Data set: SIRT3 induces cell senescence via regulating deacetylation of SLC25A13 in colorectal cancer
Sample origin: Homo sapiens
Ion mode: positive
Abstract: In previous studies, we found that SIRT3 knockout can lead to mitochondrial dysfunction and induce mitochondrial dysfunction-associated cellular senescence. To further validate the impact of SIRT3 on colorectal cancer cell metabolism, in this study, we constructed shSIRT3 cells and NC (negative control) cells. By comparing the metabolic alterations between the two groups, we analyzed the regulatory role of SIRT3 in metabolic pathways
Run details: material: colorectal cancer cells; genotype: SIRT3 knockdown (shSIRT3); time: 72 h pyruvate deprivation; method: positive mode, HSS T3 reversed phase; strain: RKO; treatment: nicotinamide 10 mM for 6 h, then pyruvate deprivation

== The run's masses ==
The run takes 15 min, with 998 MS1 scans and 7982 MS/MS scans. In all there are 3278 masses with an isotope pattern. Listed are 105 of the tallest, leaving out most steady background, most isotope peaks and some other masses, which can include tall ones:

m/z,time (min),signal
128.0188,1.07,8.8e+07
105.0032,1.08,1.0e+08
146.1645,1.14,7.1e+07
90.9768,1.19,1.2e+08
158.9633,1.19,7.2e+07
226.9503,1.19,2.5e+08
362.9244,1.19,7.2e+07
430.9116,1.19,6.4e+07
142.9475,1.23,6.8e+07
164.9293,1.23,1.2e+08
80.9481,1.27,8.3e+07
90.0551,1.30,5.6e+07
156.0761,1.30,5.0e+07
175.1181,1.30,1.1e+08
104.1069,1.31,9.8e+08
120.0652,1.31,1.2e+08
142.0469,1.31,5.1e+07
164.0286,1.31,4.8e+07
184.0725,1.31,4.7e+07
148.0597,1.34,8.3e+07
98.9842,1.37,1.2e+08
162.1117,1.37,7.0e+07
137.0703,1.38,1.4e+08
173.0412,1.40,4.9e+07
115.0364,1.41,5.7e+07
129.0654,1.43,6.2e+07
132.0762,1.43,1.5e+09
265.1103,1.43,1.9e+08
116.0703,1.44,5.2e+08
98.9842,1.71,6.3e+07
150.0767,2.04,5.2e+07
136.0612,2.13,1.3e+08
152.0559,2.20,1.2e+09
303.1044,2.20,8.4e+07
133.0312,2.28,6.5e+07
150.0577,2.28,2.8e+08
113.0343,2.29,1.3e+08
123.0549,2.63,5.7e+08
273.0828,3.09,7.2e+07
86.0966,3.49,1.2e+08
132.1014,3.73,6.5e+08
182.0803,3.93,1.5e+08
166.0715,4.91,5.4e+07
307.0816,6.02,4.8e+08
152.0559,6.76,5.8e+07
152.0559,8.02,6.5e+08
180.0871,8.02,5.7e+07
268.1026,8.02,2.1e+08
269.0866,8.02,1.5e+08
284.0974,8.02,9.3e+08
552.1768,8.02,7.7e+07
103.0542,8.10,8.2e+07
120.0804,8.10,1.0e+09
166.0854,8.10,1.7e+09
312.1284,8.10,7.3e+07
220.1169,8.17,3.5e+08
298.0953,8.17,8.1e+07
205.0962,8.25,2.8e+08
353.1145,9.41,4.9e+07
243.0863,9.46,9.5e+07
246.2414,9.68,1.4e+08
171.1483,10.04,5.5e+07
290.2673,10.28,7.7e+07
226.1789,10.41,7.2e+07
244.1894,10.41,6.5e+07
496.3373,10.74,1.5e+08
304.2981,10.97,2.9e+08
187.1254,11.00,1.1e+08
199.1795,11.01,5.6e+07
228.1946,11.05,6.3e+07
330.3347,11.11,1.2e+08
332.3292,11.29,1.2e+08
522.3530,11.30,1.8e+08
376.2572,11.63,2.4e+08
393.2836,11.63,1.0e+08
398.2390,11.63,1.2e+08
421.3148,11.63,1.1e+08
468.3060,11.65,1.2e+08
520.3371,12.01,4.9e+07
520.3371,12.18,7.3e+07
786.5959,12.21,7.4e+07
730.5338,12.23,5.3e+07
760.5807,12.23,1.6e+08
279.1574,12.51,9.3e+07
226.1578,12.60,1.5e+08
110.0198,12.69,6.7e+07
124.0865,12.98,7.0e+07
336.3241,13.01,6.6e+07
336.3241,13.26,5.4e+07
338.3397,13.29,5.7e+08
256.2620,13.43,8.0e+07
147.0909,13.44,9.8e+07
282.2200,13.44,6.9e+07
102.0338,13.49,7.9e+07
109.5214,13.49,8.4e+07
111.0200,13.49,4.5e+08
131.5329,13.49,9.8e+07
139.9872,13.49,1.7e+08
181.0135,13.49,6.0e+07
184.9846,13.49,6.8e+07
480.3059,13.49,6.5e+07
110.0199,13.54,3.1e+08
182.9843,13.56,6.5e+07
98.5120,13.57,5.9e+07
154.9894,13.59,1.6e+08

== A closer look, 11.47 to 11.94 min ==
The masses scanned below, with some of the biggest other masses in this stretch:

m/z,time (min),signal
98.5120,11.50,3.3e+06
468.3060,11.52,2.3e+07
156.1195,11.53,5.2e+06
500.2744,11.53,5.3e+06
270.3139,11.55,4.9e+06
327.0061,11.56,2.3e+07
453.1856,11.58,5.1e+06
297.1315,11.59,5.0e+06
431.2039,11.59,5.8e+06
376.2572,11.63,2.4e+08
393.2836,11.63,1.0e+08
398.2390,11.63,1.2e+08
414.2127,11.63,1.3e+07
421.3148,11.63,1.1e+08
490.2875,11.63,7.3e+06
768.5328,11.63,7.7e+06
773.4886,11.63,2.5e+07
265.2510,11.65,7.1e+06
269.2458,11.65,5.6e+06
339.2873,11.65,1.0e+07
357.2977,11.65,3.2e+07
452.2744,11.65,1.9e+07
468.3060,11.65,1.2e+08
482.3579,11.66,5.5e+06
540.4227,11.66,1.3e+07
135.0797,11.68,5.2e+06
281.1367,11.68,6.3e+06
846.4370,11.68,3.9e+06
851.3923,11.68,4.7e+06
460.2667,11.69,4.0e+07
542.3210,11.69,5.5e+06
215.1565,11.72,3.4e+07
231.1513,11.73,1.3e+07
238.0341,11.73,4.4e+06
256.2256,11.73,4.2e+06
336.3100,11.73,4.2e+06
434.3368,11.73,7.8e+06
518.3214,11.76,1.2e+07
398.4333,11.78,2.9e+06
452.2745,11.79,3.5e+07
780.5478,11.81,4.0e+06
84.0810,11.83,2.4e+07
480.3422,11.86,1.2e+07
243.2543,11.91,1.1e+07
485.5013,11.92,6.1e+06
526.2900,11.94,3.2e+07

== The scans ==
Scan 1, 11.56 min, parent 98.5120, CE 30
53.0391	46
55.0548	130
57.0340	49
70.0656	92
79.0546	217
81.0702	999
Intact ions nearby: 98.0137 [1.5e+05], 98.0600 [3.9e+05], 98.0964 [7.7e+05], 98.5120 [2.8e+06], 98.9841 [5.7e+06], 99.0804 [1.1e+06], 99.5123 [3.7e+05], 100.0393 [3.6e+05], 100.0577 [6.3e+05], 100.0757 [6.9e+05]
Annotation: No confident match or formula. The spectrum may be mixed.

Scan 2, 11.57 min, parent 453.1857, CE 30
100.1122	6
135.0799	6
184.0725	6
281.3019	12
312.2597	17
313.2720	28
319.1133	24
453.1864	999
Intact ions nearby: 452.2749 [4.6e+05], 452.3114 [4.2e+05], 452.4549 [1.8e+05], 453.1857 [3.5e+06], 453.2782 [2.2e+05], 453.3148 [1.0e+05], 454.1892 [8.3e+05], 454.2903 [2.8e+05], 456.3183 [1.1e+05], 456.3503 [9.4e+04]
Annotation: Ion formula C24H30NaO7+; adduct and structure open. Another ion of the same compound would help confirm this.

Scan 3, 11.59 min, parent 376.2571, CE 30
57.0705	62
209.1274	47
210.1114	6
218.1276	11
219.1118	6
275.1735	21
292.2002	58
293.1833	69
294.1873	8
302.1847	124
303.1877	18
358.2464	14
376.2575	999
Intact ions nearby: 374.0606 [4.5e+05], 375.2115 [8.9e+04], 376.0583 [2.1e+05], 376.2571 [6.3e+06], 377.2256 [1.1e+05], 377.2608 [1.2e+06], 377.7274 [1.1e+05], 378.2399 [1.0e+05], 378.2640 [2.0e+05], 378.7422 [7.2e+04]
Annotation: Ion formula C21H34N3O3+; adduct and structure open.

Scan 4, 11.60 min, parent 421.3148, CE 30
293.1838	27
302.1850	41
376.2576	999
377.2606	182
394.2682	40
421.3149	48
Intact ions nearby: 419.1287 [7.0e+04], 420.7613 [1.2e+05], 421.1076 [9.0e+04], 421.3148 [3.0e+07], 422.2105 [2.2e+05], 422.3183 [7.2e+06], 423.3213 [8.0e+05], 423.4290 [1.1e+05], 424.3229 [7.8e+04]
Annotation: Losses from the precursor: C2H7N to 376.2576. Ranked ion formulas (unconfirmed): C23H41N4O3+, score 0.33.

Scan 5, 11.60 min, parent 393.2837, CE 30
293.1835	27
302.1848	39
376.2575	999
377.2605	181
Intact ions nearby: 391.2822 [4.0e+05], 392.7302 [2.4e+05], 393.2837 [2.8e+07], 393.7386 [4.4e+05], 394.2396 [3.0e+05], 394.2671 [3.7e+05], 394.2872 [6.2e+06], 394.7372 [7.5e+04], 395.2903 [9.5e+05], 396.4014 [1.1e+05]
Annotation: Comes out with scan 3, and together they fit one molecule, C21H33N3O3, as [M+H]+ there and [M+NH4]+ here. [M+NH4]+ of C21H33N3O3; best candidate, uncertain: CC(C)(C)C(=O)Nc1cc(NC(=O)C(C)(C)C)cc(NC(=O)C(C)(C)C)c1. Confidence 0.66. Likely class: Benzene and substituted derivatives.
Fragment ions: 376.2575: C21H34N3O3+ loss of NH3
Candidates for C21H33N3O3 [M+NH4]+, with the chance of each: CC(C)(C)C(=O)Nc1cc(NC(=O)C(C)(C)C)cc(NC(=O)C(C)(C)C)c1, p=0.66 | N-[3,5-bis(2-methylbutanoylamino)phenyl]-2-methylbutanamide, CCC(C)C(=O)Nc1cc(NC(=O)C(C)CC)cc(NC(=O)C(C)CC)c1, p=0.05 | not listed, p=0.29

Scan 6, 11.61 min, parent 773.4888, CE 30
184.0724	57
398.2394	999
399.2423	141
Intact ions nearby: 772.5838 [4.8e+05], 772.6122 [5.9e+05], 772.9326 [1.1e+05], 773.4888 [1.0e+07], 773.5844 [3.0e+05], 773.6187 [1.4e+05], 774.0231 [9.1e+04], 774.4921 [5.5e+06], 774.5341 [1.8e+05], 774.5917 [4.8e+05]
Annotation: Comes out with scan 5, and the two masses fit one molecule, C21H33N3O3, as [M+NH4]+ there and [2M+Na]+ here. [2M+Na]+ of C21H33N3O3; best candidate, uncertain: CC(C)(C)C(=O)Nc1cc(NC(=O)C(C)(C)C)cc(NC(=O)C(C)(C)C)c1. Confidence 0.61. Likely class: Benzene and substituted derivatives. Another ion of the same compound would help confirm this.

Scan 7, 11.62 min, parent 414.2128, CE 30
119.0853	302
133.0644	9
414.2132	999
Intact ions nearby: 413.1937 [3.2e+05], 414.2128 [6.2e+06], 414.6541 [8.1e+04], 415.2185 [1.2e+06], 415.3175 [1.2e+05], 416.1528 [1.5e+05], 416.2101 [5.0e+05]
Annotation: Comes out with scan 5, and together they fit one molecule, C21H33N3O3, as [M+NH4]+ there and [M+K]+ here. [M+K]+ of C21H33N3O3; best candidate, uncertain: CC(C)(C)C(=O)Nc1cc(NC(=O)C(C)(C)C)cc(NC(=O)C(C)(C)C)c1. Confidence 0.61. Likely class: Benzene and substituted derivatives. Another ion of the same compound would help confirm this.
Fragment ions: 119.0853: C9H11+ | 414.2132: precursor

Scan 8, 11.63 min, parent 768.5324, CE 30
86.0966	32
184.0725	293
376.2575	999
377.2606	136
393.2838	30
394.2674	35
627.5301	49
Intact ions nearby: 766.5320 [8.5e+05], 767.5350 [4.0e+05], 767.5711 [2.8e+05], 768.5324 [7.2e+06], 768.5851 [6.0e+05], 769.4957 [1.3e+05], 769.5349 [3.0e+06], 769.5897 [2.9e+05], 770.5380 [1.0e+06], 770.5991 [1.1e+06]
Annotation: Elutes with scan 5, and together they fit one molecule, C21H33N3O3, as [M+NH4]+ there and [2M+NH4]+ here. [2M+NH4]+ of C21H33N3O3; best candidate, uncertain: CC(C)(C)C(=O)Nc1cc(NC(=O)C(C)(C)C)cc(NC(=O)C(C)(C)C)c1. Confidence 0.61. Likely class: Benzene and substituted derivatives. Another ion of the same compound would help confirm this.
Fragment ions: 627.5301: C37H67N6O2+ loss of C5H3NO4

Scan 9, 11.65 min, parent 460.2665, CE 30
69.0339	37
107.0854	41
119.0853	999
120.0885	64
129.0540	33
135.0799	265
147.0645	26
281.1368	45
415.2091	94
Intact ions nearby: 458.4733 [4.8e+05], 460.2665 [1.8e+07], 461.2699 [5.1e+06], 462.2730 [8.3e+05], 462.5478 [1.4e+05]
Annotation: Fragments with one fitting formula: 135.0799 C9H11O+, 119.0853 C9H11+. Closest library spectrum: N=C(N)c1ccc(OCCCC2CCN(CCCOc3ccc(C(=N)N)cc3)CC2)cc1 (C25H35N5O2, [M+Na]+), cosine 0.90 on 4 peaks; too weak to name it.

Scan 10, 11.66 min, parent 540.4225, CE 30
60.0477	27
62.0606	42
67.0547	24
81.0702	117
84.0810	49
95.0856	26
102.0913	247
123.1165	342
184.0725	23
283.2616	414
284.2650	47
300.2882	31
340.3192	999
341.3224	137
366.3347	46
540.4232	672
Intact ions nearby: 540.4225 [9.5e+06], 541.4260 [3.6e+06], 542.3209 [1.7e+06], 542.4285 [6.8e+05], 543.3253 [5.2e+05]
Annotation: Likely formula C31H57NO6 ([M+H]+, ion C31H58NO6+).

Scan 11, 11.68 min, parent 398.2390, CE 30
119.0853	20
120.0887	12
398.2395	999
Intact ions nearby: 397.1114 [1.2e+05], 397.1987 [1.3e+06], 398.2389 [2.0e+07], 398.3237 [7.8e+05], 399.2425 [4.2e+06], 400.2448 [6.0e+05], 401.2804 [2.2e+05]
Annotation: Comes out with scan 5, and the two masses fit one molecule, C21H33N3O3, as [M+NH4]+ there and [M+Na]+ here. Likely CC(C)(C)C(=O)Nc1cc(NC(=O)C(C)(C)C)cc(NC(=O)C(C)(C)C)c1 (C21H33N3O3, [M+Na]+). Another ion of the same compound would help confirm this. Confidence 0.72.
Fragment ions: 119.0853: C9H11+ | 398.2395: precursor

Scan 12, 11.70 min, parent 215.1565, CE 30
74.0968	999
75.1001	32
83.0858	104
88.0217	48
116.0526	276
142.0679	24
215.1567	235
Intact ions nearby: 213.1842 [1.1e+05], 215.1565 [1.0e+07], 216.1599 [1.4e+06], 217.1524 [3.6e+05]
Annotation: Likely 3-cyclohexyl-1,1-diethylthiourea, CCN(CC)C(=S)NC1CCCCC1 (C11H22N2S, [M+H]+). Confidence 0.77. Likely class: Thioureas.
Fragment ions: 74.0968: C4H12N+ loss of C7H11NS | 83.0858: C6H11+ loss of C5H12N2S | 88.0217: C3H6NS+ loss of C8H17N | 116.0526: C5H10NS+ loss of C6H13N | 215.1567: precursor
Candidates for C11H22N2S [M+H]+, with the chance of each: 3-cyclohexyl-1,1-diethylthiourea, CCN(CC)C(=S)NC1CCCCC1, p=0.77 | not listed, p=0.23

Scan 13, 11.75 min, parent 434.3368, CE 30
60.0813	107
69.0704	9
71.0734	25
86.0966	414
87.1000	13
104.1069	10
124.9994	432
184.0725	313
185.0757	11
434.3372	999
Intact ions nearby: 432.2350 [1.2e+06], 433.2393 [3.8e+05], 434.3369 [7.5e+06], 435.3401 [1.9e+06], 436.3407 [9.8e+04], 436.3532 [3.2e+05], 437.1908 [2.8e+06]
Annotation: Likely formula C23H48NO4P ([M+H]+, ion C23H49NO4P+). Confidence 0.82. Likely class: Organonitrogen compounds.
Fragment ions: 60.0813: C3H10N+ | 86.0966: C5H12N+ | 124.9994: C2H6O4P+ | 184.0725: C5H15NO4P+ | 434.3372: precursor

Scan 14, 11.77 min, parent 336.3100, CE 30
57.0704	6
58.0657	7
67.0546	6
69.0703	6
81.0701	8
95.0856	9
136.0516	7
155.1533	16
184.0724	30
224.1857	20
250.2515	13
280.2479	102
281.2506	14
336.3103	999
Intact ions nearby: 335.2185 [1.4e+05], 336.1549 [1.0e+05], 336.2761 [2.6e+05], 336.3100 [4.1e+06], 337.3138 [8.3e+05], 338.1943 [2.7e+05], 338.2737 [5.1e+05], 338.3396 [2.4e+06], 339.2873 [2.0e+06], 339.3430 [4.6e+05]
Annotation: Losses from the precursor: C4H8 to 280.2479. Fragments with one fitting formula: 95.0856 C7H11+, 81.0701 C6H9+, 69.0703 C5H9+, 67.0546 C5H7+, 57.0704 C4H9+.

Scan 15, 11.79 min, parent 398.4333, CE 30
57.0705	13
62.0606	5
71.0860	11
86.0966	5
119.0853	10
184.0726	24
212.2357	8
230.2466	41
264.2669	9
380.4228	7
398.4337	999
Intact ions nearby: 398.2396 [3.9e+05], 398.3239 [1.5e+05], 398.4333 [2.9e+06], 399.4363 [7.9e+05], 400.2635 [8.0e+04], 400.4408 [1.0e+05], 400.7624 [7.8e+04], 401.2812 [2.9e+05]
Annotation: Fragments with one fitting formula: 119.0853 C9H11+, 86.0966 C5H12N+, 71.0860 C5H11+.

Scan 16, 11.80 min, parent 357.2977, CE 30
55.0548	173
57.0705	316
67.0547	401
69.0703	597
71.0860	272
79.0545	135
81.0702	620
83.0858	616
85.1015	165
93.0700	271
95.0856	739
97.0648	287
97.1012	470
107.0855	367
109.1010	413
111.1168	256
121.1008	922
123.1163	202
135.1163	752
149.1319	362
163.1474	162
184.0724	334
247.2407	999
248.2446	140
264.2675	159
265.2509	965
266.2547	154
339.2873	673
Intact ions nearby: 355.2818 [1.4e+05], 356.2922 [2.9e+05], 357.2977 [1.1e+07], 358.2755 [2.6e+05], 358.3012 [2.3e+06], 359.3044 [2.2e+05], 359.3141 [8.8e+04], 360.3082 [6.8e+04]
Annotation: MG 18:1, C21H40O4, [M+H]+ (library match). Class: monoacylglycerol.
Fragment ions: 55.0548: C4H7+ | 57.0705: C4H9+ | 67.0547: C5H7+ | 69.0703: C5H9+ | 71.0860: C5H11+ | 79.0545: C6H7+ | 81.0702: C6H9+ | 83.0858: C6H11+ | 85.1015: C6H13+ | 93.0700: C7H9+ | 95.0856: C7H11+ | 97.0648: C6H9O+ | 97.1012: C7H13+ | 107.0855: C8H11+ | 109.1010: C8H13+ | 111.1168: C8H15+ | 121.1008: C9H13+ | 123.1163: C9H15+ | 135.1163: C10H15+ | 149.1319: C11H17+ | 163.1474: C12H19+ | 247.2407: C18H31+

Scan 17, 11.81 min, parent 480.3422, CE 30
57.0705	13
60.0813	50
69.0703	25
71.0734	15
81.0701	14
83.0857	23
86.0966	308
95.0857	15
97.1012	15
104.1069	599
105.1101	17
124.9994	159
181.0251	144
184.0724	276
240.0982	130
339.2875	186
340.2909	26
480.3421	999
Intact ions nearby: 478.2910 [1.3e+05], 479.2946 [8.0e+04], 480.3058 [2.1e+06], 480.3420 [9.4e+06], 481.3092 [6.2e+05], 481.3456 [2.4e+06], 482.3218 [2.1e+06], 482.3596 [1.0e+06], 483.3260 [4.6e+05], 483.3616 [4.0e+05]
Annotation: Likely formula C24H50NO6P ([M+H]+, ion C24H51NO6P+). Confidence 0.95. Likely class: Glycerophospholipids.
Fragment ions: 60.0813: C3H10N+ | 69.0703: C5H9+ | 86.0966: C5H12N+ | 104.1069: C5H14NO+ | 124.9994: C2H6O4P+ | 181.0251: C5H10O5P+ | 184.0724: C5H15NO4P+ | 240.0982: C8H19NO5P+ | 480.3421: precursor

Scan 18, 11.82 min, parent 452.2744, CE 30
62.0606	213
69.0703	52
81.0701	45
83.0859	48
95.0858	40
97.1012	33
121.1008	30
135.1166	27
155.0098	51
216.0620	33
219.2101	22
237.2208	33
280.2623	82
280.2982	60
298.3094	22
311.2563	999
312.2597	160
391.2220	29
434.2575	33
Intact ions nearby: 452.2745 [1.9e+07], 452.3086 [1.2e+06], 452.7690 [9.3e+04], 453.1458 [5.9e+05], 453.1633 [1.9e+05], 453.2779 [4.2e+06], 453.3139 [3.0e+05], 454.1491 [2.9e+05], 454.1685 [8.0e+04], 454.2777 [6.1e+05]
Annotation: [M+H]+ of LPE 16:1, C21H42NO7P (rule-based lipid annotation).
Fragment ions: 62.0606: C2H8NO+ | 69.0703: C5H9+ | 81.0701: C6H9+ | 83.0859: C6H11+ | 155.0098: C3H8O5P+ | 280.2623: C18H34NO+ loss of C3H9O6P

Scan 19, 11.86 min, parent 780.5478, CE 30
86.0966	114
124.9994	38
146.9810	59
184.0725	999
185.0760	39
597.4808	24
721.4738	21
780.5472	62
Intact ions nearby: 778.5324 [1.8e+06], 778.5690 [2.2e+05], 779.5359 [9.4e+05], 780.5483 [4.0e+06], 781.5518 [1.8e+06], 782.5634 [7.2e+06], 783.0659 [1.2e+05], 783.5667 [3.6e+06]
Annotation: Ion formula C42H80NNaO8P+; adduct and structure open. Confidence 0.96. Likely class: Glycerophospholipids. Another ion of the same compound would help confirm this.
Fragment ions: 86.0966: C5H12N+ | 146.9810: C2H5NaO4P+ | 780.5472: precursor

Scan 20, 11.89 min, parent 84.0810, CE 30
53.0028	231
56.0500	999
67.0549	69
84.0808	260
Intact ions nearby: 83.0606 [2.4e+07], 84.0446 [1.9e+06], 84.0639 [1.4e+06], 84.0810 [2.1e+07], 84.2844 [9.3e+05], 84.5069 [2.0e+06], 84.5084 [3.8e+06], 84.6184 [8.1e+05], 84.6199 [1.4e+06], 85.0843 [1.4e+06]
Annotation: Ion formula C5H10N+; adduct and structure open. Confidence 0.91.
Fragment ions: 56.0500: C3H6N+ loss of C2H4 | 67.0549: C5H7+ loss of NH3 | 84.0808: precursor
Candidates for C5H9N [M+H]+, with the chance of each: Pentanenitrile, CCCCC#N, p=0.31 | 2-methyl-3-methylideneazetidine, C=C1CNC1C, p=0.04 | not listed, p=0.65

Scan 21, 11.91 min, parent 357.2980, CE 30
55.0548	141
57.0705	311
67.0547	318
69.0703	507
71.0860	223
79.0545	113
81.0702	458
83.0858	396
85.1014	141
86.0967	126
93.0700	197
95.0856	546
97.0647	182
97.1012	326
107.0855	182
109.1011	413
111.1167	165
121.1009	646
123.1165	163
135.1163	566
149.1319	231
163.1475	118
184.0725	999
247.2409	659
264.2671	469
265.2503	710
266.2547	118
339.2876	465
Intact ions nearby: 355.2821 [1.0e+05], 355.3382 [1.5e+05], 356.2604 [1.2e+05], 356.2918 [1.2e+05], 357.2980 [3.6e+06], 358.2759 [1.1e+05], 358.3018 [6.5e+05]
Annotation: Level 4: C21H40O4 | [M+H]+.
Fragment ions: 55.0548: C4H7+ | 57.0705: C4H9+ | 67.0547: C5H7+ | 69.0703: C5H9+ | 71.0860: C5H11+ | 79.0545: C6H7+ | 81.0702: C6H9+ | 83.0858: C6H11+ | 85.1014: C6H13+ | 93.0700: C7H9+ | 95.0856: C7H11+ | 97.0647: C6H9O+ | 97.1012: C7H13+ | 107.0855: C8H11+ | 109.1011: C8H13+ | 111.1167: C8H15+ | 121.1009: C9H13+ | 123.1165: C9H15+ | 135.1163: C10H15+ | 149.1319: C11H17+ | 163.1475: C12H19+ | 247.2409: C18H31+ | 339.2876: C21H39O3+ loss of H2O

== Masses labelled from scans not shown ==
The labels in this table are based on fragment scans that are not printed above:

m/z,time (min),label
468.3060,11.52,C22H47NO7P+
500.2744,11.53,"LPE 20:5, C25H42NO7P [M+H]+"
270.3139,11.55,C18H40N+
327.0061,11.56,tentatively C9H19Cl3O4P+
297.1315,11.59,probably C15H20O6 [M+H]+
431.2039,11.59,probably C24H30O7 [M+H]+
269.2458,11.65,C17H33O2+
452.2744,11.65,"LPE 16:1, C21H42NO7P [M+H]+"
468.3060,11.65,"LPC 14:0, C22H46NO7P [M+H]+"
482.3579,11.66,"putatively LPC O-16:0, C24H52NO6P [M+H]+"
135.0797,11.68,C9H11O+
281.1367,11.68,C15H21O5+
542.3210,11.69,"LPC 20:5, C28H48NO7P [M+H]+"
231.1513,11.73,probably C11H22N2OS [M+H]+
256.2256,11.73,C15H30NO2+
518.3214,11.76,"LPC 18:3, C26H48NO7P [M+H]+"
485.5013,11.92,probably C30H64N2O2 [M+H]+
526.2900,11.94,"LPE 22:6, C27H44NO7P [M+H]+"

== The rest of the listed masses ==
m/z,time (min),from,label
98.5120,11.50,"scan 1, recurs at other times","not assigned (perhaps background, or a peak's tail)"
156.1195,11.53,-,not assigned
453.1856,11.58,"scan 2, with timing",probably [M+Na]+ of the molecule that gives 431.2039 (C24H30O7)
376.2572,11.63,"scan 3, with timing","probably [M+H]+ of the molecule that gives 398.2390 (C21H33N3O3), usually a lab contaminant"
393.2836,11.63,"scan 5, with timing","probably [M+NH4]+ of the molecule that gives 398.2390 (C21H33N3O3), usually a lab contaminant"
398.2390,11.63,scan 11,"likely CC(C)(C)C(=O)Nc1cc(NC(=O)C(C)(C)C)cc(NC(=O)C(C)(C)C)c1, C21H33N3O3 [M+Na]+, usually a lab contaminant"
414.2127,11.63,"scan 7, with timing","probably [M+K]+ of the molecule that gives 398.2390 (C21H33N3O3), usually a lab contaminant"
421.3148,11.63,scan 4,not assigned
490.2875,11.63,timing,probably [M+Na]+ of the molecule that gives 468.3060 (LPC 14:0)
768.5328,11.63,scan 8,"tentatively CC(C)(C)C(=O)Nc1cc(NC(=O)C(C)(C)C)cc(NC(=O)C(C)(C)C)c1, C21H33N3O3 [2M+NH4]+, usually a lab contaminant"
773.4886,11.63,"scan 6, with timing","probably [2M+Na]+ of the molecule that gives 398.2390 (C21H33N3O3), usually a lab contaminant"
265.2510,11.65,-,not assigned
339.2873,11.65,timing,probably [M+H-H2O]+ of the molecule that gives 357.2977 (putatively MG 18:1)
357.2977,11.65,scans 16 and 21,"putatively MG 18:1, C21H40O4 [M+H]+"
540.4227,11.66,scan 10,probably C31H57NO6 [M+H]+
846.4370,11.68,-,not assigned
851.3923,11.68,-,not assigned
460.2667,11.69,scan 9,not assigned
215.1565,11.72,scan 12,"likely 3-cyclohexyl-1,1-diethylthiourea, C11H22N2S [M+H]+, usually a lab contaminant"
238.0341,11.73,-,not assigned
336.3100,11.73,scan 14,not assigned
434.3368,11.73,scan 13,probably C23H48NO4P [M+H]+
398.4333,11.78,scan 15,not assigned
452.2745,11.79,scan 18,"LPE 16:1, C21H42NO7P [M+H]+"
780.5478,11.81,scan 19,probably C42H80NNaO8P+
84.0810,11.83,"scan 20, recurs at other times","C5H10N+ (perhaps background, or a peak's tail)"
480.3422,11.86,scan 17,probably C24H50NO6P [M+H]+
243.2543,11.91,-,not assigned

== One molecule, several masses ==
- At 11.59 min, 2 masses probably come from one molecule, C24H30O7: 431.2039 [M+H]+ and 453.1856 [M+Na]+.
- At 11.63 min, 5 masses probably come from one molecule, likely CC(C)(C)C(=O)Nc1cc(NC(=O)C(C)(C)C)cc(NC(=O)C(C)(C)C)c1 (C21H33N3O3), usually a lab contaminant: 398.2390 [M+Na]+, 376.2572 [M+H]+, 393.2836 [M+NH4]+, 414.2127 [M+K]+ and 773.4886 [2M+Na]+.
- At 11.65 min, 2 masses probably come from one molecule, putatively MG 18:1 (C21H40O4): 357.2977 [M+H]+ and 339.2873 [M+H-H2O]+.
- At 11.65 min, 2 masses probably come from one molecule, LPC 14:0 (C22H46NO7P): 468.3060 [M+H]+ and 490.2875 [M+Na]+.